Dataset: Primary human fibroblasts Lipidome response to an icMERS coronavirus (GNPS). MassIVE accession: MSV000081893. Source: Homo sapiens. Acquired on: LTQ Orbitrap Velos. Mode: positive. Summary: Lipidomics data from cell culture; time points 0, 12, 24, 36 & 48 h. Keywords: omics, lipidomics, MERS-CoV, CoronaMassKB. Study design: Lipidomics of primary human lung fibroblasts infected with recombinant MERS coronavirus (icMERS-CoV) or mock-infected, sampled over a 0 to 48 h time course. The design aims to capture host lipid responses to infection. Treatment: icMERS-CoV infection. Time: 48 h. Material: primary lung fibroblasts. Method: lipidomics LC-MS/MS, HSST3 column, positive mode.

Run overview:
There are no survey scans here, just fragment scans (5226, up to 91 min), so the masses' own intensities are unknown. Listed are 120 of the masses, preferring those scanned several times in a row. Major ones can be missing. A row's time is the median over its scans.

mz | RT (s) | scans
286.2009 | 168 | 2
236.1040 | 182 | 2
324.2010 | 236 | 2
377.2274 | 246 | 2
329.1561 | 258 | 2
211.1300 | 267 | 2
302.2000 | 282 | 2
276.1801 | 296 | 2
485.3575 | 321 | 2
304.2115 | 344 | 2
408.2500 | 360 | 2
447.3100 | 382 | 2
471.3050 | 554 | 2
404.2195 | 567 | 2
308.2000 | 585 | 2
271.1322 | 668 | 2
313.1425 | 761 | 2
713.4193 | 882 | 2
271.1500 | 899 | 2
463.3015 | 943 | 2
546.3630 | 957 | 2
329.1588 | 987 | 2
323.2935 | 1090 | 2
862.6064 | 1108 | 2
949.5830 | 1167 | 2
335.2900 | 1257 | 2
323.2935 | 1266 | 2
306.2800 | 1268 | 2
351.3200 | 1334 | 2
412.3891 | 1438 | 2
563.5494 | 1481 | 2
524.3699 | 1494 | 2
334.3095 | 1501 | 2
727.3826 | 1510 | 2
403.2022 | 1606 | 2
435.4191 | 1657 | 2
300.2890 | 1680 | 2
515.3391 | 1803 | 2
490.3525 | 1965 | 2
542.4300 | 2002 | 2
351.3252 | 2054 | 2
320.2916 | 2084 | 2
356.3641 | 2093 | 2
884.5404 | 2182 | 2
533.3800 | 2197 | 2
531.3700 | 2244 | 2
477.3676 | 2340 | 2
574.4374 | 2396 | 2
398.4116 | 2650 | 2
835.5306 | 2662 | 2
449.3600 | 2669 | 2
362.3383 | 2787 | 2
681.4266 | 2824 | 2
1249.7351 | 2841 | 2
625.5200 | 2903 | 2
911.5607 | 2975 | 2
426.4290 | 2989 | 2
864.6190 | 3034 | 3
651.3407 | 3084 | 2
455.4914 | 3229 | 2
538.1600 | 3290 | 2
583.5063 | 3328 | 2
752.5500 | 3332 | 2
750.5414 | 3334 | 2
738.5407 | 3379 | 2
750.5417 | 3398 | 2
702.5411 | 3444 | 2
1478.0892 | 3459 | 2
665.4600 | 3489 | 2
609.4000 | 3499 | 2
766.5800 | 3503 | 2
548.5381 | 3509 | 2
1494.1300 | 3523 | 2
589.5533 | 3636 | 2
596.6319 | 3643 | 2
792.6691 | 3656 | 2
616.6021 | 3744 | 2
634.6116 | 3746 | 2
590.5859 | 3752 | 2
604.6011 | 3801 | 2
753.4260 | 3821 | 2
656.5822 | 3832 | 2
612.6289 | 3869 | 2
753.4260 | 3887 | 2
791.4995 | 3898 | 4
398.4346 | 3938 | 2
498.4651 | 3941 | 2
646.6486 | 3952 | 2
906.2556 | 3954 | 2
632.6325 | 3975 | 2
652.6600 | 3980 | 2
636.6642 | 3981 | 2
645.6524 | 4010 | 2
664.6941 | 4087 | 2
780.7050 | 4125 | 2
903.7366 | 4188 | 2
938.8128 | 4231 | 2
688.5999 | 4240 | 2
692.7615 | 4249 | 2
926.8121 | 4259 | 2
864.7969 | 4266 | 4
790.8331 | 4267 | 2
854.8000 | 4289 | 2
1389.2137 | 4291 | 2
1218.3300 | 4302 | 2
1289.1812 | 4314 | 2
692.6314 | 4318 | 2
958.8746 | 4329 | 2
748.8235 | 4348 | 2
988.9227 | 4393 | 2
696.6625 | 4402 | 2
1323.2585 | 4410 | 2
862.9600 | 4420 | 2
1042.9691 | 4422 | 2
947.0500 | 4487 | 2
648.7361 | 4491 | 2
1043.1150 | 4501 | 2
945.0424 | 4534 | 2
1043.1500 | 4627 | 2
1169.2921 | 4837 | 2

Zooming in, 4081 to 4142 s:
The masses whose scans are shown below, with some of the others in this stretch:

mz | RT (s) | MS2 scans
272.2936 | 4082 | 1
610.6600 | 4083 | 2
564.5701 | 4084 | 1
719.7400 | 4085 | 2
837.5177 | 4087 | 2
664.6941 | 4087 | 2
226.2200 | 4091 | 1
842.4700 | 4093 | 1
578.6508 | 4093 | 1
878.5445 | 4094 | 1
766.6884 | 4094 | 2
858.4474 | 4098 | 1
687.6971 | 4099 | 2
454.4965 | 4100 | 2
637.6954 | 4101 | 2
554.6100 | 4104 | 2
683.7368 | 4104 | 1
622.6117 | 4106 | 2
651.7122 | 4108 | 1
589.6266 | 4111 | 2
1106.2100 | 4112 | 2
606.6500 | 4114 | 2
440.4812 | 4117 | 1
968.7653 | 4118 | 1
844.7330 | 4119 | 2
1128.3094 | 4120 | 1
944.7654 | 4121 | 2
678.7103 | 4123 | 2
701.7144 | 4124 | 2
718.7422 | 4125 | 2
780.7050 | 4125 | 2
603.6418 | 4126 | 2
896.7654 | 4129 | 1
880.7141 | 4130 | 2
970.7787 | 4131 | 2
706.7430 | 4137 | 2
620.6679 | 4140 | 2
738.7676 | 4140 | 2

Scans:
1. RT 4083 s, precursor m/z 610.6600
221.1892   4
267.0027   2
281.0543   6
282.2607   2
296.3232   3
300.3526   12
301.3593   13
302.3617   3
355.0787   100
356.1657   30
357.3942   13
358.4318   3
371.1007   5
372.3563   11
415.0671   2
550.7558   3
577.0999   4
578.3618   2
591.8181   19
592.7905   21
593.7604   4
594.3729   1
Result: Reads as siloxane background ion. This scan alone may not settle the call. Estimated probability 0.93.

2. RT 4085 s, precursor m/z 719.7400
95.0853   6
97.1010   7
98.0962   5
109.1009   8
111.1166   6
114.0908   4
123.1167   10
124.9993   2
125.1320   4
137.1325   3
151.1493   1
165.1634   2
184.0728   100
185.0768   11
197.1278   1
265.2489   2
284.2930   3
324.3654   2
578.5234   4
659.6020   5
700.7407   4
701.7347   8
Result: Small ions: 123.1167 C9H15+, 111.1166 C8H15+, 109.1009 C8H13+, 97.1010 C7H13+, 95.0853 C7H11+.

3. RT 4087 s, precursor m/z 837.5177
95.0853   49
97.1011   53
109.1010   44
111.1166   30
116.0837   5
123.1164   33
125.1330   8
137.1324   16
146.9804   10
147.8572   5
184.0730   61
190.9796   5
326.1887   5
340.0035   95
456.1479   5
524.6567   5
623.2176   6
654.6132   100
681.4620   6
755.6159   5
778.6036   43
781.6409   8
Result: Small ions: 137.1324 C10H17+, 125.1330 C9H17+, 123.1164 C9H15+, 111.1166 C8H15+, 109.1010 C8H13+, 97.1011 C7H13+, 95.0853 C7H11+.

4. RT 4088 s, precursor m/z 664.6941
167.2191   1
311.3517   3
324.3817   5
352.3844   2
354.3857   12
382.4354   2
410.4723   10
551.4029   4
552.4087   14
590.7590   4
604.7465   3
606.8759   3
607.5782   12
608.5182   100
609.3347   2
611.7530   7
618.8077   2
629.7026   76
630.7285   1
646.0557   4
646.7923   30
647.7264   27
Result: Ion formula C44H90NO2+; adduct and structure open. This scan alone may not settle the call. Much of the strong signal is not assigned to this ion.

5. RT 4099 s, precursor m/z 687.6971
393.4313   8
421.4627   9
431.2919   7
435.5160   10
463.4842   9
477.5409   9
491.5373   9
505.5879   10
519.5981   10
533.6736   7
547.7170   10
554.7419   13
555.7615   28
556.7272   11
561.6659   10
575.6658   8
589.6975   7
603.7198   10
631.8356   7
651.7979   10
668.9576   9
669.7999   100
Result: Reads as inorganic or metal-containing ion. Estimated probability 0.65.

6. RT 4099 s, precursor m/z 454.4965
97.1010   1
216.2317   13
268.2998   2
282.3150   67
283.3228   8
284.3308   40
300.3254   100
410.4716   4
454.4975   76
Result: Ion C30H64NO+, likely [M]+ of C30H64NO; structure open. Estimated probability 0.78.
Assigned peaks:
454.4975 C30H64NO+ precursor
300.3254 C19H42NO+
284.3308 C19H42N+
282.3150 C19H40N+
216.2317 C13H30NO+

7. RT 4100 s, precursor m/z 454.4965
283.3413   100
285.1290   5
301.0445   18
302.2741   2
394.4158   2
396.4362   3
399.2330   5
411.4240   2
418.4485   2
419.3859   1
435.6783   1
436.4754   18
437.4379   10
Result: Ion formula C30H64NO+; adduct and structure open. This scan alone may not settle the call. Much of the strong signal is not assigned to this ion.

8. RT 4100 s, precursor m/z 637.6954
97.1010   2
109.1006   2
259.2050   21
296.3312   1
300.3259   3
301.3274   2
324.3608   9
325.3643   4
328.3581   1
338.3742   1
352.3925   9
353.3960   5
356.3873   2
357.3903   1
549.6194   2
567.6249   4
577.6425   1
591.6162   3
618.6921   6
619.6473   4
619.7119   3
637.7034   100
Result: Small ions: 109.1006 C8H13+, 97.1010 C7H13+. Ranked ion formulas (unconfirmed): C42H89N2O+ 0.10.

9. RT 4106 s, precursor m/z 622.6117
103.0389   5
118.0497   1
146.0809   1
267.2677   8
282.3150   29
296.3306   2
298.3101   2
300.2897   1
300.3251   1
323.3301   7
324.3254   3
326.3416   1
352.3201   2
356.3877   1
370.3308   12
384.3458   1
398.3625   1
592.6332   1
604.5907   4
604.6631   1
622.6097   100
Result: Tentative composition C40H80NO3+. This scan alone may not settle the call. Estimated probability 0.64.
Assigned peaks:
622.6097 C40H80NO3+ precursor
398.3625 C24H48NO3+
370.3308 C22H44NO3+
352.3201 C22H42NO2+
324.3254 C21H42NO+
323.3301 C22H43O+
300.3251 C19H42NO+
298.3101 C19H40NO+
296.3306 C20H42N+
282.3150 C19H40N+
267.2677 C18H35O+
118.0497 C4H8NO3+
103.0389 C4H7O3+

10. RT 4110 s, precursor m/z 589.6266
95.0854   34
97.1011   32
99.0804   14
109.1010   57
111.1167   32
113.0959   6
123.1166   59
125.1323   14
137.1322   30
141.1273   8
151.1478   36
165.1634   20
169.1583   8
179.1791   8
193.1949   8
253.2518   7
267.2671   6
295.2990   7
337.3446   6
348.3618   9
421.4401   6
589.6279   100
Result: Tentative composition C41H81O+. Estimated probability 0.52.
Assigned peaks:
589.6279 C41H81O+ precursor
421.4401 C29H57O+
337.3446 C23H45O+
295.2990 C20H39O+
267.2671 C18H35O+
253.2518 C17H33O+
193.1949 C14H25+
179.1791 C13H23+
169.1583 C11H21O+
165.1634 C12H21+
151.1478 C11H19+
141.1273 C9H17O+
137.1322 C10H17+
125.1323 C9H17+
123.1166 C9H15+
113.0959 C7H13O+
111.1167 C8H15+
109.1010 C8H13+
99.0804 C6H11O+
97.1011 C7H13+
95.0854 C7H11+

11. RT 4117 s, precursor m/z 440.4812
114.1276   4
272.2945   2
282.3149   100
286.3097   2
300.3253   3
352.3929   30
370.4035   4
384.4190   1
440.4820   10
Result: Ion formula C29H62NO+; adduct and structure open. Estimated probability 0.99.
Assigned peaks:
440.4820 C29H62NO+ precursor
352.3929 C24H50N+
282.3149 C19H40N+
114.1276 C7H16N+

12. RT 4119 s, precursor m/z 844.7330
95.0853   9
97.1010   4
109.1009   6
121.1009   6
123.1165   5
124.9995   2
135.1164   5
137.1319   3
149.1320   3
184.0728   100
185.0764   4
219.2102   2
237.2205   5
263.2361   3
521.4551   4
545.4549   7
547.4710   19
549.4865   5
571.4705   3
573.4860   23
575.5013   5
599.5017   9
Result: [M+NH4]+ of TG 50:4, C53H94O6 (rule-based lipid annotation).
Assigned peaks:
599.5017 C39H67O4+
575.5013 C37H67O4+
573.4860 C37H65O4+
549.4865 C35H65O4+
547.4710 C35H63O4+
545.4549 C35H61O4+
237.2205 C16H29O+
135.1164 C10H15+
123.1165 C9H15+
121.1009 C9H13+
109.1009 C8H13+
95.0853 C7H11+

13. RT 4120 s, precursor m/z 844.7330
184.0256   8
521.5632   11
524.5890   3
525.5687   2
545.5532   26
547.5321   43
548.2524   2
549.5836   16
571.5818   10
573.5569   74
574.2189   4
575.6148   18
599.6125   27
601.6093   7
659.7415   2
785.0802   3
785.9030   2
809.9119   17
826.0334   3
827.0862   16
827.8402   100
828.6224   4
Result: Ion formula C53H98NO6+; adduct and structure open. Estimated probability 0.98. Likely class: Glycerolipids. This scan alone may not settle the call.
Assigned peaks:
599.6125 C42H79O+
575.6148 C40H79O+
573.5569 C39H73O2+
571.5818 C40H75O+
521.5632 C36H73O+

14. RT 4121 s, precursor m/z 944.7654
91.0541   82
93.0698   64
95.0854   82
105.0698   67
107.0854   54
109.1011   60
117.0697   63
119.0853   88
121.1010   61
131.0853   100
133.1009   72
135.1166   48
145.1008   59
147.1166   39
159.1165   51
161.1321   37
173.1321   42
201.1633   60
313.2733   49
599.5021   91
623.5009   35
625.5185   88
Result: [M+NH4]+ of TG 58:10, C61H98O6 (rule-based lipid annotation).
Assigned peaks:
625.5185 C41H69O4+
623.5009 C41H67O4+
599.5021 C39H67O4+
313.2733 C19H37O3+
201.1633 C15H21+
173.1321 C13H17+
161.1321 C12H17+
159.1165 C12H15+
147.1166 C11H15+
145.1008 C11H13+
135.1166 C10H15+
133.1009 C10H13+
131.0853 C10H11+
121.1010 C9H13+
119.0853 C9H11+
117.0697 C9H9+
109.1011 C8H13+
107.0854 C8H11+
105.0698 C8H9+
95.0854 C7H11+
93.0698 C7H9+
91.0541 C7H7+

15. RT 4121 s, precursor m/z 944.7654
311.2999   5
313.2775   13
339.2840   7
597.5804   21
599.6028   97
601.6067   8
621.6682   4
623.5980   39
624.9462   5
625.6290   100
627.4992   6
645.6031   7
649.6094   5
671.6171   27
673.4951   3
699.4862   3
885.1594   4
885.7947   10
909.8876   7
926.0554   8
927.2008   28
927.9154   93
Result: Tentative composition C61H102NO6+. This scan alone may not settle the call.

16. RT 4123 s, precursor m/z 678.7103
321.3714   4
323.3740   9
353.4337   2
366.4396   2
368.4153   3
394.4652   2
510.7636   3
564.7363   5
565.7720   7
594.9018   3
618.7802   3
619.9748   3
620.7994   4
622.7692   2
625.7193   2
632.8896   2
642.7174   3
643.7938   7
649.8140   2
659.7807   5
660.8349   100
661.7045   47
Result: Ion formula C45H92NO2+; adduct and structure open. This scan alone may not settle the call.

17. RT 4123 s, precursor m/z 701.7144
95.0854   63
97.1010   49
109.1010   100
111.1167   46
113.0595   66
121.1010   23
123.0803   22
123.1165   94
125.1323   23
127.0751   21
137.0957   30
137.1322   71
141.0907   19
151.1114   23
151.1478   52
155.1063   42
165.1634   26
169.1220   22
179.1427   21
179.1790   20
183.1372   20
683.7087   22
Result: Ranked ion formulas (unconfirmed): C48H93O2+ 0.84. Assuming C48H93O2+: assigned product ions: 683.7087 C48H91O+, 183.1372 C11H19O2+, 179.1790 C13H23+, 179.1427 C12H19O+, 169.1220 C10H17O2+, 165.1634 C12H21+, 155.1063 C9H15O2+, 151.1478 C11H19+, 151.1114 C10H15O+, 141.0907 C8H13O2+, 137.1322 C10H17+, 137.0957 C9H13O+, 127.0751 C7H11O2+, 125.1323 C9H17+, 123.1165 C9H15+, 123.0803 C8H11O+, 121.1010 C9H13+, 113.0595 C6H9O2+, 111.1167 C8H15+, 109.1010 C8H13+, 97.1010 C7H13+, 95.0854 C7H11+.

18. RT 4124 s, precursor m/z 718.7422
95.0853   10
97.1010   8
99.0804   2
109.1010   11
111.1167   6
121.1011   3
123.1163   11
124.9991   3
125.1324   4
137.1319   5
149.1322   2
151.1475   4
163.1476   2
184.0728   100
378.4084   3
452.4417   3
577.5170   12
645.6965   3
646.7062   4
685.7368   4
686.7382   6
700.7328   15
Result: Neutral losses: H2O to 700.7328. Small ions: 123.1163 C9H15+, 111.1167 C8H15+, 109.1010 C8H13+, 97.1010 C7H13+, 95.0853 C7H11+.

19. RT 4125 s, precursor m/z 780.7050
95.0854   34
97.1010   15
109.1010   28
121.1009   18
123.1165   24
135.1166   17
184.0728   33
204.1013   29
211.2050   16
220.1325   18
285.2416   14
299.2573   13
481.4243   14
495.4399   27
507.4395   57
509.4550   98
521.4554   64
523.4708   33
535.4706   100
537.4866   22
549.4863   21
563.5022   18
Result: Formula only (level 4): ion C48H94NO6+; adduct uncertain.
Assigned peaks:
563.5022 C36H67O4+
549.4863 C35H65O4+
537.4866 C34H65O4+
535.4706 C34H63O4+
523.4708 C33H63O4+
521.4554 C33H61O4+
509.4550 C32H61O4+
507.4395 C32H59O4+
495.4399 C31H59O4+
481.4243 C30H57O4+
299.2573 C18H35O3+
285.2416 C17H33O3+
220.1325 C13H18NO2+
211.2050 C14H27O+
204.1013 C12H14NO2+
135.1166 C10H15+
123.1165 C9H15+
121.1009 C9H13+
109.1010 C8H13+
97.1010 C7H13+
95.0854 C7H11+

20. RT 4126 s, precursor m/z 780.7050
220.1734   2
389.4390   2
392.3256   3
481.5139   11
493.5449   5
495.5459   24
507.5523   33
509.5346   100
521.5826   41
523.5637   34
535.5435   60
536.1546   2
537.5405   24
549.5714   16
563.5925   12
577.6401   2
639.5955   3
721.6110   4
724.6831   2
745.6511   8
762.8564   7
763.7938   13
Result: Ion formula C48H94NO6+; adduct and structure open. This scan alone may not settle the call.

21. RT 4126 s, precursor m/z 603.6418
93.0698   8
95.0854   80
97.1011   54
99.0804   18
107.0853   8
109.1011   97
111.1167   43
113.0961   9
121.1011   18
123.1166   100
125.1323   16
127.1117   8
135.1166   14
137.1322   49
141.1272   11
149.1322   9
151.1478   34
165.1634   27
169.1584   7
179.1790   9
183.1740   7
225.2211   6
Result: Tentative composition C42H83O+. This scan alone may not settle the call. Estimated probability 0.73.
Assigned peaks:
225.2211 C15H29O+
183.1740 C12H23O+
179.1790 C13H23+
169.1584 C11H21O+
165.1634 C12H21+
151.1478 C11H19+
149.1322 C11H17+
141.1272 C9H17O+
137.1322 C10H17+
135.1166 C10H15+
127.1117 C8H15O+
125.1323 C9H17+
123.1166 C9H15+
121.1011 C9H13+
113.0961 C7H13O+
111.1167 C8H15+
109.1011 C8H13+
107.0853 C8H11+
99.0804 C6H11O+
97.1011 C7H13+
95.0854 C7H11+
93.0698 C7H9+

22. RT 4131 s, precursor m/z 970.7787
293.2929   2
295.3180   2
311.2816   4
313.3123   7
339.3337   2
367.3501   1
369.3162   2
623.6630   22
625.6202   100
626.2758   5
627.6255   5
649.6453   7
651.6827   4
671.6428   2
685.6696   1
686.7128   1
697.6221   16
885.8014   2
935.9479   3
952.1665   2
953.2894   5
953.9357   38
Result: Tentative composition C63H104NO6+. This scan alone may not settle the call.

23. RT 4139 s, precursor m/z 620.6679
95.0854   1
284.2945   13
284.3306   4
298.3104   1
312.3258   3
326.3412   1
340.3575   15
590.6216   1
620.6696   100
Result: Tentative composition C42H86NO+. Estimated probability 0.67.
Assigned peaks:
620.6696 C42H86NO+ precursor
340.3575 C22H46NO+
326.3412 C21H44NO+
312.3258 C20H42NO+
284.3306 C19H42N+
284.2945 C18H38NO+

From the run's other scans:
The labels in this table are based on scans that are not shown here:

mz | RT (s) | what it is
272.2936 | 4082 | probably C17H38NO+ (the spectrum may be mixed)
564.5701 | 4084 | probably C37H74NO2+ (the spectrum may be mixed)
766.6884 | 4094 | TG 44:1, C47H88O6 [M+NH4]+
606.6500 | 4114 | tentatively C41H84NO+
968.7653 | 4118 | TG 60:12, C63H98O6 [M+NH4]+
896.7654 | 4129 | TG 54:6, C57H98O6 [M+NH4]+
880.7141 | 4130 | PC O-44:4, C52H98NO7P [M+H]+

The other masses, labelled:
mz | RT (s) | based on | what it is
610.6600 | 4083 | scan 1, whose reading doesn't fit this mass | unknown
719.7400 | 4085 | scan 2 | unknown
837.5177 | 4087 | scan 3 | unknown
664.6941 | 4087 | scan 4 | probably C44H90NO2+ (the spectrum may be mixed)
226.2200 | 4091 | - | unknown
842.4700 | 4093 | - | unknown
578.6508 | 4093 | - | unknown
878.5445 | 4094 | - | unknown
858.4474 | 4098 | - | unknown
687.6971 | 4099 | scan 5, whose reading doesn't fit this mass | unknown
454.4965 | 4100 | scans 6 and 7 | probably C30H64NO [M]+
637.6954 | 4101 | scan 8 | unknown
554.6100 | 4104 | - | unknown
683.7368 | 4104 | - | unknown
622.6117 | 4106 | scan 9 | tentatively C40H80NO3+
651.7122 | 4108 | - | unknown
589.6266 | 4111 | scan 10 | tentatively C41H81O+
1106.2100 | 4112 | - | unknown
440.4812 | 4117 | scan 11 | C29H62NO+
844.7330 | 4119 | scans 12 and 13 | TG 50:4, C53H94O6 [M+NH4]+
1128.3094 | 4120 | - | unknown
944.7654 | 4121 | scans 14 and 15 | TG 58:10, C61H98O6 [M+NH4]+
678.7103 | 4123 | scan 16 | probably C45H92NO2+
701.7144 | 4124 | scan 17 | unknown
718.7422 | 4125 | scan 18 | unknown
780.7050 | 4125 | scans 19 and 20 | C48H94NO6+
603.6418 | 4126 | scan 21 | tentatively C42H83O+
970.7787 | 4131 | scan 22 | tentatively C63H104NO6+
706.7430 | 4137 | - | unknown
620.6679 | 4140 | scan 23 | tentatively C42H86NO+
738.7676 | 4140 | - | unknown